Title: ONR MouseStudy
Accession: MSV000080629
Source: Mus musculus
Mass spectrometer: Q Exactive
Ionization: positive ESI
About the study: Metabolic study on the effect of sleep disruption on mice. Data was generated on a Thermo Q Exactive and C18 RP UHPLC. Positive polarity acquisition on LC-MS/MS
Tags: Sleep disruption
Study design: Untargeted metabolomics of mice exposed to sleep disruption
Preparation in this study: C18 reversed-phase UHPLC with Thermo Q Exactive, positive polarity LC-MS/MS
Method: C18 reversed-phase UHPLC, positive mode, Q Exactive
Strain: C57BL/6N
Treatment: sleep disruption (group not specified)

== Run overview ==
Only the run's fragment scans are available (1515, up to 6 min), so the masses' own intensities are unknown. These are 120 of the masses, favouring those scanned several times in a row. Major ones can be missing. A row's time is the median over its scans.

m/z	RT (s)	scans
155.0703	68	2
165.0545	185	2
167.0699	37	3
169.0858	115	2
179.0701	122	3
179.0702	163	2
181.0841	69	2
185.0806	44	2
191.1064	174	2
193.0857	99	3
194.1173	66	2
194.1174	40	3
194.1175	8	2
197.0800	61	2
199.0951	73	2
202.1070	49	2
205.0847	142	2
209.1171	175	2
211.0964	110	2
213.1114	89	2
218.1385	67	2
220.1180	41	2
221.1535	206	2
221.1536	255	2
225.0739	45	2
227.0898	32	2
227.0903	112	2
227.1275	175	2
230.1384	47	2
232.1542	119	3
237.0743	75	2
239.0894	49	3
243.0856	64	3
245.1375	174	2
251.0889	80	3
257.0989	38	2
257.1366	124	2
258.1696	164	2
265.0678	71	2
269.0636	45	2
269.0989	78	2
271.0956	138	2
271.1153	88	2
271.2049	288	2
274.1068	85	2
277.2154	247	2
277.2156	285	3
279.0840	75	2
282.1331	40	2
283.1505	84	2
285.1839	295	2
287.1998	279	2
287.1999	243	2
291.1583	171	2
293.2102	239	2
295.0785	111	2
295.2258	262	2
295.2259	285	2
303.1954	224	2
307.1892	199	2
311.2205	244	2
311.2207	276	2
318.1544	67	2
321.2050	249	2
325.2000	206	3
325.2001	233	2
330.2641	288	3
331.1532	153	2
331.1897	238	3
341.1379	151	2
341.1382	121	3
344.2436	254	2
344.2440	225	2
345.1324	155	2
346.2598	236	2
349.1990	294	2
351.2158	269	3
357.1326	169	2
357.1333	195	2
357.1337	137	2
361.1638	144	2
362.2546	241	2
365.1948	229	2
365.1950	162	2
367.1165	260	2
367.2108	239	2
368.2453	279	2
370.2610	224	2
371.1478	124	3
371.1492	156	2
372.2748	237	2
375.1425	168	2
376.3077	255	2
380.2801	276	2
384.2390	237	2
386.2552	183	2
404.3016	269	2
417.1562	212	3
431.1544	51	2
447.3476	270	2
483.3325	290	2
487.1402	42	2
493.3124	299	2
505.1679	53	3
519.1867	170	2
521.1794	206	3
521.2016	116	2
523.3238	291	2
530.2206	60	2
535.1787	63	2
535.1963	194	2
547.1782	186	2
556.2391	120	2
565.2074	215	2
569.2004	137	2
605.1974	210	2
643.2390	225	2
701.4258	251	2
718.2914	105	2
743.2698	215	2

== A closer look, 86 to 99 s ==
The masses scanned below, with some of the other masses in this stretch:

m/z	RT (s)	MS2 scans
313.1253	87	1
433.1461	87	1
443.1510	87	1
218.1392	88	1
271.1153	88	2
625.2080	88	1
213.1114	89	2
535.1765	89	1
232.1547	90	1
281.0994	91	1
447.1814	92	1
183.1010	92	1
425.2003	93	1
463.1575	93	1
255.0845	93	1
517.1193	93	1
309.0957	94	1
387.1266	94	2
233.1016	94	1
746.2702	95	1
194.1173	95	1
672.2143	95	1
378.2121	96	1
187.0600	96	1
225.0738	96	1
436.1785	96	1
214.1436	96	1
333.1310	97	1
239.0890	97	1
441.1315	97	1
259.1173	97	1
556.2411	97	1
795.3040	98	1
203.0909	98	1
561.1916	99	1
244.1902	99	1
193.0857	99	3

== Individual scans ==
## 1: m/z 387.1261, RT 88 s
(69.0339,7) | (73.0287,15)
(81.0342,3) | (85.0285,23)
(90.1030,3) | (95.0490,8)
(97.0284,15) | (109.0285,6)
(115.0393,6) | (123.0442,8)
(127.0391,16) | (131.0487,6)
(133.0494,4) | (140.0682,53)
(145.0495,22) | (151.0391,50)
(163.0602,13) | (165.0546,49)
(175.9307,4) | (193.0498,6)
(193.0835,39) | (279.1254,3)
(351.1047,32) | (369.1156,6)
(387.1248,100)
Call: Losses from the precursor: H2O to 369.1156, 2 H2O to 351.1047. Low-mass fragments fit 127.0391 C6H7O3+, 123.0442 C7H7O2+, 115.0393 C5H7O3+, 109.0285 C6H5O2+, 90.1030 C3H12N3+, 85.0285 C4H5O2+, 81.0342 C5H5O+, 73.0287 C3H5O2+, 69.0339 C4H5O+. Formula: undetermined. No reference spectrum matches.

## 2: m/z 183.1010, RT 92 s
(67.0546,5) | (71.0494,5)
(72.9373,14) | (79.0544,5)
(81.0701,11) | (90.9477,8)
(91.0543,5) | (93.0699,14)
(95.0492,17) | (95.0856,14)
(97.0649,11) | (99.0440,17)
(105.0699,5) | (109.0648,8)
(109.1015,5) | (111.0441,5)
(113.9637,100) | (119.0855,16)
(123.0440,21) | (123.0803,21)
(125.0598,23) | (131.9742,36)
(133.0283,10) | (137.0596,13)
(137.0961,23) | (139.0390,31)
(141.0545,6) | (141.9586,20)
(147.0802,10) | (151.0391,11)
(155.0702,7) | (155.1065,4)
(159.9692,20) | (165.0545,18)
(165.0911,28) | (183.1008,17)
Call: Ion C10H15O3+, likely [M+H]+ of C10H14O3; structure open. Estimated probability 0.79.
Assigned peaks:
  183.1008 C10H15O3+ (precursor)
  165.0911 C10H13O2+ (loss of H2O)
  155.1065 C9H15O2+ (loss of CO)
  155.0702 C8H11O3+ (loss of C2H4)
  147.0802 C10H11O+ (loss of 2 H2O)
  141.0545 C7H9O3+ (loss of C3H6)
  139.0390 C7H7O3+ (loss of C3H8)
  137.0961 C9H13O+ (loss of CH2O2)
  125.0598 C7H9O2+ (loss of C3H6O)
  123.0803 C8H11O+ (loss of C2H4O2)
  123.0440 C7H7O2+ (loss of C3H8O)
  119.0855 C9H11+ (loss of CH2O2 + H2O)
  111.0441 C6H7O2+ (loss of C4H8O)
  109.1015 C8H13+ (loss of C2H2O3)
  109.0648 C7H9O+ (loss of C3H6O2)
  105.0699 C8H9+ (loss of C2H6O3)
  99.0440 C5H7O2+ (loss of C5H8O)
  97.0649 C6H9O+ (loss of C4H6O2)
  95.0856 C7H11+ (loss of C3H4O3)
  95.0492 C6H7O+ (loss of C4H8O2)
  93.0699 C7H9+ (loss of C3H6O3)
  91.0543 C7H7+ (loss of C3H8O3)
  81.0701 C6H9+ (loss of C4H6O3)
  79.0544 C6H7+ (loss of C4H8O3)
  71.0494 C4H7O+ (loss of C6H8O2)
  67.0546 C5H7+ (loss of C5H8O3)

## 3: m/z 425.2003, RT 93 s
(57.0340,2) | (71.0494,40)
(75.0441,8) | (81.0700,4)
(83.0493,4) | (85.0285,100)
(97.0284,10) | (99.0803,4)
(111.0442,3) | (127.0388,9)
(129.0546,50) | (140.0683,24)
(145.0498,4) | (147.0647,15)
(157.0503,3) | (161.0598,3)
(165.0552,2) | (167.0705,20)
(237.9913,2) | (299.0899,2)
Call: Ion C18H33O11+, likely [M+H]+ of C18H32O11; structure open. Estimated probability 0.97.
Assigned peaks:
  167.0705 C9H11O3+
  147.0647 C6H11O4+
  129.0546 C6H9O3+
  127.0388 C6H7O3+
  97.0284 C5H5O2+
  85.0285 C4H5O2+
  83.0493 C5H7O+
  81.0700 C6H9+
  75.0441 C3H7O2+
  71.0494 C4H7O+

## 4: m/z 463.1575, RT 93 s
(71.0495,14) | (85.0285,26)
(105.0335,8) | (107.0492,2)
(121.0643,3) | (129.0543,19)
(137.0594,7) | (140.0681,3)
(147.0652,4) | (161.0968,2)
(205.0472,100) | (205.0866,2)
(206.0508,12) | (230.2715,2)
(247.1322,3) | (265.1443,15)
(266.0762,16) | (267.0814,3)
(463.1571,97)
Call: Appears at about the same time as scan 3, and the two masses fit one molecule, C18H32O11, as [M+H]+ there and [M+K]+ here. Going by this scan only: Ion C21H28NaO10+, likely [M+Na]+ of C21H28O10; structure open. A better scan would help confirm this. Estimated probability 0.81.
Assigned peaks:
  463.1571 C21H28NaO10+ (precursor)
  266.0762 C11H15NaO6+•
  265.1443 C15H21O4+ (loss of C6H7NaO6)
  205.0472 C9H10NaO4+
  147.0652 C6H11O4+
  129.0543 C6H9O3+
  105.0335 C7H5O+
  85.0285 C4H5O2+
  71.0495 C4H7O+
Structure candidates for C21H28O10 [M+Na]+, most likely first:
  COc1cc(C(O)C(CO)Oc2c(OC)cc(C(O)C(O)CO)cc2OC)ccc1O 0.32
  other 0.68

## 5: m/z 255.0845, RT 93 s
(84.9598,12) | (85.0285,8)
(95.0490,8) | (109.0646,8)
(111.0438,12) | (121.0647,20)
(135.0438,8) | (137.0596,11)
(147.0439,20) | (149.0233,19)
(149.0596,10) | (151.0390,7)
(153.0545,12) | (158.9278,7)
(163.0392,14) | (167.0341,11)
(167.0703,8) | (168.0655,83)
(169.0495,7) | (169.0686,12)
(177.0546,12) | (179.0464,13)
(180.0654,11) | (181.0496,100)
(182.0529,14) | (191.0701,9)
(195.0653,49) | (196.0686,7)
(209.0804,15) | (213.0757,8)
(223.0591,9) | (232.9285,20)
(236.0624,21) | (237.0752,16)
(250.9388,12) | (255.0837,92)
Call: Losses from the precursor: H2O to 237.0752, CH2O2 to 209.0804. Low-mass fragments fit 85.0285 C4H5O2+. Formula candidates: C6H16N4O5P+ 0.31. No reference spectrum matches.

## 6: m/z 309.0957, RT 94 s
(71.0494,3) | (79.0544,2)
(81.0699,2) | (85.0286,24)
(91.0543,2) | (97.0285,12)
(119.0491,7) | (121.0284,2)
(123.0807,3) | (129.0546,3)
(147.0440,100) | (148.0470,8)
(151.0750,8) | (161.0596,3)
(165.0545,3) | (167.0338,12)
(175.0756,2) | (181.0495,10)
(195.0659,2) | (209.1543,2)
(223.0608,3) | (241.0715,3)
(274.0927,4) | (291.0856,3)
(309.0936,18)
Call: The ion is C15H17O7+. Estimated probability 1.00.
Assigned peaks:
  309.0936 C15H17O7+ (precursor)
  181.0495 C9H9O4+ (loss of C6H8O3)
  167.0338 C8H7O4+ (loss of C7H10O3)
  151.0750 C9H11O2+ (loss of C6H6O5)
  147.0440 C9H7O2+ (loss of C6H10O5)
  119.0491 C8H7O+ (loss of C7H10O6)
  97.0285 C5H5O2+
  85.0286 C4H5O2+

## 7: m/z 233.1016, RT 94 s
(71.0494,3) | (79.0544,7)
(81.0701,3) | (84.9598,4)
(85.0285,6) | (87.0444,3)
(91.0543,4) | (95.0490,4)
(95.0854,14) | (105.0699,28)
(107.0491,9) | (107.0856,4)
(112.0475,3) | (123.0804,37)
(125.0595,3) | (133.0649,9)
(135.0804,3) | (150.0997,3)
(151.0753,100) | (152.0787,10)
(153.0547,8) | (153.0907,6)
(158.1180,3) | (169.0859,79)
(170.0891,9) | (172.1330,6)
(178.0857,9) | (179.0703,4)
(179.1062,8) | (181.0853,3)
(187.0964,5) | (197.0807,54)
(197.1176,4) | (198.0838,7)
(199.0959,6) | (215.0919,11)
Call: Ion C10H17O6+, likely [M+H]+ of C10H16O6; structure open. Estimated probability 0.96.
Assigned peaks:
  215.0919 C10H15O5+ (loss of H2O)
  197.0807 C10H13O4+ (loss of 2 H2O)
  187.0964 C9H15O4+ (loss of CH2O2)
  169.0859 C9H13O3+ (loss of CH2O2 + H2O)
  153.0907 C9H13O2+ (loss of CH4O4)
  153.0547 C8H9O3+
  151.0753 C9H11O2+
  133.0649 C9H9O+
  123.0804 C8H11O+ (loss of C2H6O5)
  107.0491 C7H7O+
  105.0699 C8H9+
  95.0854 C7H11+ (loss of C3H6O6)
  85.0285 C4H5O2+ (loss of C6H12O4)
  79.0544 C6H7+ (loss of C4H10O6)

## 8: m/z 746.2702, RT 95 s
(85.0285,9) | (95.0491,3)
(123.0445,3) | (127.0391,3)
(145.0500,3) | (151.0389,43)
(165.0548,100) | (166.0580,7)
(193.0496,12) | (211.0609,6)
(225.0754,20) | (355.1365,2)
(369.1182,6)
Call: Ion C29H48NO21+, likely [M+NH4]+ of C29H44O21; structure open. Estimated probability 0.97. Class: Prenol lipids.
Assigned peaks:
  369.1182 C17H21O9+
  225.0754 C11H13O5+
  211.0609 C10H11O5+
  193.0496 C10H9O4+
  165.0548 C9H9O3+
  151.0389 C8H7O3+
  85.0285 C4H5O2+

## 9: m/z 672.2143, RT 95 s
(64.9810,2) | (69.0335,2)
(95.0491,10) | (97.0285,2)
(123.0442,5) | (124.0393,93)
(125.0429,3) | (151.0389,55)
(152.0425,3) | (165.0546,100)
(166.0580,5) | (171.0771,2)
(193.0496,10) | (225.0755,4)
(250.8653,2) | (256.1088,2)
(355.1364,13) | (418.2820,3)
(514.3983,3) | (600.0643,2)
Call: Best ion formula, uncertain: C29H38NO17+. Estimated probability 0.59.
Assigned peaks:
  355.1364 C27H17N+•
  193.0496 C10H9O4+
  165.0546 C9H9O3+
  151.0389 C8H7O3+
  124.0393 C6H6NO2+
  123.0442 C7H7O2+
  95.0491 C6H7O+

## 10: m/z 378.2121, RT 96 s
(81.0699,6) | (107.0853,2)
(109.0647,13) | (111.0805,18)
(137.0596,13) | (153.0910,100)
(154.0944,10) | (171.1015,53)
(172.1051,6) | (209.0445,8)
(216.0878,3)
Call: Formula candidates: C17H32NO8+ 0.54. Top candidate: [M+NH4]+ of C17H28O8. Under C17H32NO8+: assigned product ions: 171.1015 C9H15O3+, 153.0910 C9H13O2+, 111.0805 C7H11O+, 109.0647 C7H9O+, 81.0699 C6H9+. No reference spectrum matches.

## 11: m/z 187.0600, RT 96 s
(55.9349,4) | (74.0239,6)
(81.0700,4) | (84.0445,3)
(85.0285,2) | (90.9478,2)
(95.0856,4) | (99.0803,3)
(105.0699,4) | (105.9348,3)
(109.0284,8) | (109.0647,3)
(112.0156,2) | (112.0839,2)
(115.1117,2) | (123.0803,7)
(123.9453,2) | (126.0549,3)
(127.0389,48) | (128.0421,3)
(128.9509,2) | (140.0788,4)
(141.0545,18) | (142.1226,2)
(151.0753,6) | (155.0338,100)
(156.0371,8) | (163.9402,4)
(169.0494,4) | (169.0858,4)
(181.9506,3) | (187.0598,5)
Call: Ion C8H11O5+, likely [M+H]+ of C8H10O5; structure open. Estimated probability 0.95.
Assigned peaks:
  187.0598 C8H11O5+ (precursor)
  155.0338 C7H7O4+ (loss of CH4O)
  141.0545 C7H9O3+ (loss of CH2O2)
  127.0389 C6H7O3+ (loss of C2H4O2)
  109.0284 C6H5O2+ (loss of C2H6O3)
  81.0700 C6H9+ (loss of C2H2O5)
Structure candidates for C8H10O5 [M+H]+, most likely first:
  5,6-dimethoxybenzene-1,2,4-triol, COc1c(O)cc(O)c(O)c1OC 0.08
  3,6-dimethoxybenzene-1,2,4-triol, COc1cc(O)c(OC)c(O)c1O (in silico) 0.07
  2,4-dimethoxybenzene-1,3,5-triol, COc1c(O)cc(O)c(OC)c1O 0.04
  4R-Talactone B, COC(=O)CC1=C(O)C(=O)OC1C 0.04
  other 0.77

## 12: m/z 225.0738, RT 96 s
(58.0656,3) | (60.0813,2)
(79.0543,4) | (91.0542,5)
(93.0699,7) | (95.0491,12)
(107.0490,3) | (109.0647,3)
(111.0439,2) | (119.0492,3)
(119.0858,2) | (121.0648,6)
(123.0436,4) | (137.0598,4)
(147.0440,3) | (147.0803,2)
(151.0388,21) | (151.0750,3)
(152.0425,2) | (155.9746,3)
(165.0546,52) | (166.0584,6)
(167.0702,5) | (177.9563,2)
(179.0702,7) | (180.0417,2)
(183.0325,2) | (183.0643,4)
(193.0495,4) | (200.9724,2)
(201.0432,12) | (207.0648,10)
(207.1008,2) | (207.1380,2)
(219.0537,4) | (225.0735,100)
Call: Low-mass fragments fit 93.0699 C7H9+, 91.0542 C7H7+, 79.0543 C6H7+, 58.0656 C3H8N+. Formula: undetermined. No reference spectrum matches.

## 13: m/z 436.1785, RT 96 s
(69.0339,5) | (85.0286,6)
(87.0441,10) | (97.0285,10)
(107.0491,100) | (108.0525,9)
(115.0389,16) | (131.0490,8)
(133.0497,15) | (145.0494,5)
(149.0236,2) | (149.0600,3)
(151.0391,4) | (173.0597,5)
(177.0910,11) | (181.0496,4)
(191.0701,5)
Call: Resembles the [M+NH4]+ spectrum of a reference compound (CC(CCc1ccc(O)cc1)OC1OC(COC2OCC(O)(CO)C2O)C(O)C(O)C1O, m/z 478.2283); the precursor differs by -C3H6. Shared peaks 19, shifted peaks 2. Likely C18H26O11, observed as [M+NH4]+. The link is tentative.
Assigned peaks:
  191.0701 C11H11O3+
  173.0597 C11H9O2+
  149.0600 C9H9O2+
  145.0494 C6H9O4+
  133.0497 C5H9O4+
  131.0490 C9H7O+
  115.0389 C5H7O3+
  107.0491 C7H7O+
  97.0285 C5H5O2+
  87.0441 C4H7O2+
  85.0286 C4H5O2+
  69.0339 C4H5O+

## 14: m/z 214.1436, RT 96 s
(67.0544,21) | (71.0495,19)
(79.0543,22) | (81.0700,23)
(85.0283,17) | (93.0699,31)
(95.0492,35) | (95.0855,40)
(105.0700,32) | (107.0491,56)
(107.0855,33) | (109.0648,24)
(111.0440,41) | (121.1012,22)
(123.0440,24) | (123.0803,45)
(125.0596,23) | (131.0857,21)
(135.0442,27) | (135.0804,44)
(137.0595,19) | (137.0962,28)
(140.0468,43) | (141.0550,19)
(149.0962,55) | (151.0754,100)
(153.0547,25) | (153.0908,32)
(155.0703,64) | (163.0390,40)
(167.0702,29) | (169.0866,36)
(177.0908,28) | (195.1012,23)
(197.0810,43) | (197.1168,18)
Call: Ion C11H20NO3+, likely [M+NH4]+ of C11H16O3; structure open. Estimated probability 1.00.
Assigned peaks:
  197.1168 C11H17O3+ (loss of NH3)
  169.0866 C9H13O3+ (loss of C2H7N)
  155.0703 C8H11O3+ (loss of C3H9N)
  153.0908 C9H13O2+ (loss of C2H7NO)
  151.0754 C9H11O2+
  149.0962 C10H13O+
  141.0550 C7H9O3+ (loss of C4H11N)
  140.0468 C7H8O3+•
  137.0962 C9H13O+ (loss of C2H7NO2)
  135.0804 C9H11O+
  131.0857 C10H11+
  125.0596 C7H9O2+ (loss of C4H11NO)
  123.0803 C8H11O+ (loss of C3H9NO2)
  121.1012 C9H13+ (loss of C2H7NO3)
  111.0440 C6H7O2+ (loss of C5H13NO)
  109.0648 C7H9O+ (loss of C4H11NO2)
  107.0855 C8H11+ (loss of C3H9NO3)
  107.0491 C7H7O+
  105.0700 C8H9+
  95.0855 C7H11+ (loss of C4H9NO3)
  95.0492 C6H7O+ (loss of C5H13NO2)
  93.0699 C7H9+ (loss of C4H11NO3)
  85.0283 C4H5O2+ (loss of C7H15NO)
  81.0700 C6H9+ (loss of C5H11NO3)
  79.0543 C6H7+ (loss of C5H13NO3)
  71.0495 C4H7O+ (loss of C7H13NO2)
  67.0544 C5H7+ (loss of C6H13NO3)
Structure candidates for C11H16O3 [M+NH4]+, most likely first:
  Loliolide, CC1(C)CC(O)CC2(C)OC(=O)C=C12 0.46
  7R-hydroxymucidone, CC(C)Cc1ccc(C(C)O)oc1=O 0.05
  other 0.49

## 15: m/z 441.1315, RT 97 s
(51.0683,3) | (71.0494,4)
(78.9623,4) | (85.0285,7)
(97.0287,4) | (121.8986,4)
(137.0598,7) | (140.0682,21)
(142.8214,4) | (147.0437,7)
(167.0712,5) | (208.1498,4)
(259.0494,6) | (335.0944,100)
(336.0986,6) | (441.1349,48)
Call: Low-mass fragments fit 167.0712 C9H11O3+, 85.0285 C4H5O2+. Formula: undetermined. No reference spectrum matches.

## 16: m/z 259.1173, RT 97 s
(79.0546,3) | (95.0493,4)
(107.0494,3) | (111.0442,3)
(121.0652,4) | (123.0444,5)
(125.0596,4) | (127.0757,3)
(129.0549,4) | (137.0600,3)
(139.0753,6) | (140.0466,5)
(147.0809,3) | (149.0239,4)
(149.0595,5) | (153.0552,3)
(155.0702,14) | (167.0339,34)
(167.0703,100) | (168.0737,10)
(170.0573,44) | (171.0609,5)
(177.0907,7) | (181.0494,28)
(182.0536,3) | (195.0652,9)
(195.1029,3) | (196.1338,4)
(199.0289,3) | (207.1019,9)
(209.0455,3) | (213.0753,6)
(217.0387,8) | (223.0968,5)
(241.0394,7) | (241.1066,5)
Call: Ion C12H19O6+, likely [M+H]+ of C12H18O6; structure open. Estimated probability 0.93.
Assigned peaks:
  241.1066 C12H17O5+ (loss of H2O)
  223.0968 C12H15O4+ (loss of 2 H2O)
  213.0753 C10H13O5+ (loss of C2H6O)
  195.0652 C10H11O4+
  181.0494 C9H9O4+
  177.0907 C11H13O2+
  170.0573 C8H10O4+•
  167.0703 C9H11O3+ (loss of C3H8O3)
  155.0702 C8H11O3+ (loss of C4H8O3)
  149.0595 C9H9O2+
  139.0753 C8H11O2+ (loss of C4H8O4)
  125.0596 C7H9O2+ (loss of C5H10O4)
  123.0444 C7H7O2+ (loss of C5H12O4)
  121.0652 C8H9O+ (loss of C4H10O5)

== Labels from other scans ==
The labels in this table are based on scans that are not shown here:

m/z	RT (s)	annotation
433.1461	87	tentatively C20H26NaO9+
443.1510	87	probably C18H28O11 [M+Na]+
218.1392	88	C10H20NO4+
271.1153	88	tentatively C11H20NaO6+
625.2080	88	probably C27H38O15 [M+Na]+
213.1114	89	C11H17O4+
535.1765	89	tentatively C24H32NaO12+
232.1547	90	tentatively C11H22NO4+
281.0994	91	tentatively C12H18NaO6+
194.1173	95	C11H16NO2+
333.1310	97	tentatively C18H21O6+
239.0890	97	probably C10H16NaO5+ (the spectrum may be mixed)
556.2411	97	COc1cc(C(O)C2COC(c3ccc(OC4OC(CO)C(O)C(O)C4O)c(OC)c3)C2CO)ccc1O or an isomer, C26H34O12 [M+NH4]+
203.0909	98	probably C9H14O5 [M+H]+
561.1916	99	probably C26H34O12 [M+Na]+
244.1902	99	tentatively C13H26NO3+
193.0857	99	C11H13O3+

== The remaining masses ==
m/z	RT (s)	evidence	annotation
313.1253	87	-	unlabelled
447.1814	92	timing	probably [M+Na]+ of the molecule that gives 425.2003 (C18H32O11)
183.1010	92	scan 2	probably C10H14O3 [M+H]+
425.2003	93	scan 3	probably C18H32O11 [M+H]+
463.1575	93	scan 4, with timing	probably C21H28O10 [M+Na]+, though it may just be [M+K]+ of the molecule that gives 425.2003 (C18H32O11)
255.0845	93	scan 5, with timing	probably [M+Na]+ of the molecule that gives 233.1016 (C10H16O6)
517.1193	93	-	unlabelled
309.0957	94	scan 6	C15H17O7+
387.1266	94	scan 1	unlabelled
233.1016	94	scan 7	probably C10H16O6 [M+H]+
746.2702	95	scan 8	probably C29H44O21 [M+NH4]+
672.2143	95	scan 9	tentatively C29H38NO17+
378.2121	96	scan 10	unlabelled
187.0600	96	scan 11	probably C8H10O5 [M+H]+
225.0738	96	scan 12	unlabelled
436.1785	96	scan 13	probably C18H26O11 [M+NH4]+
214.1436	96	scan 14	probably C11H16O3 [M+NH4]+
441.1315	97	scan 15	unlabelled
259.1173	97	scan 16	probably C12H18O6 [M+H]+
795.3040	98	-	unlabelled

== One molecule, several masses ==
- At 93 s, 2 masses probably come from one molecule, C18H32O11: 425.2003 [M+H]+ and 447.1814 [M+Na]+.
- At 94 s, 2 masses probably come from one molecule, C10H16O6: 233.1016 [M+H]+ and 255.0845 [M+Na]+.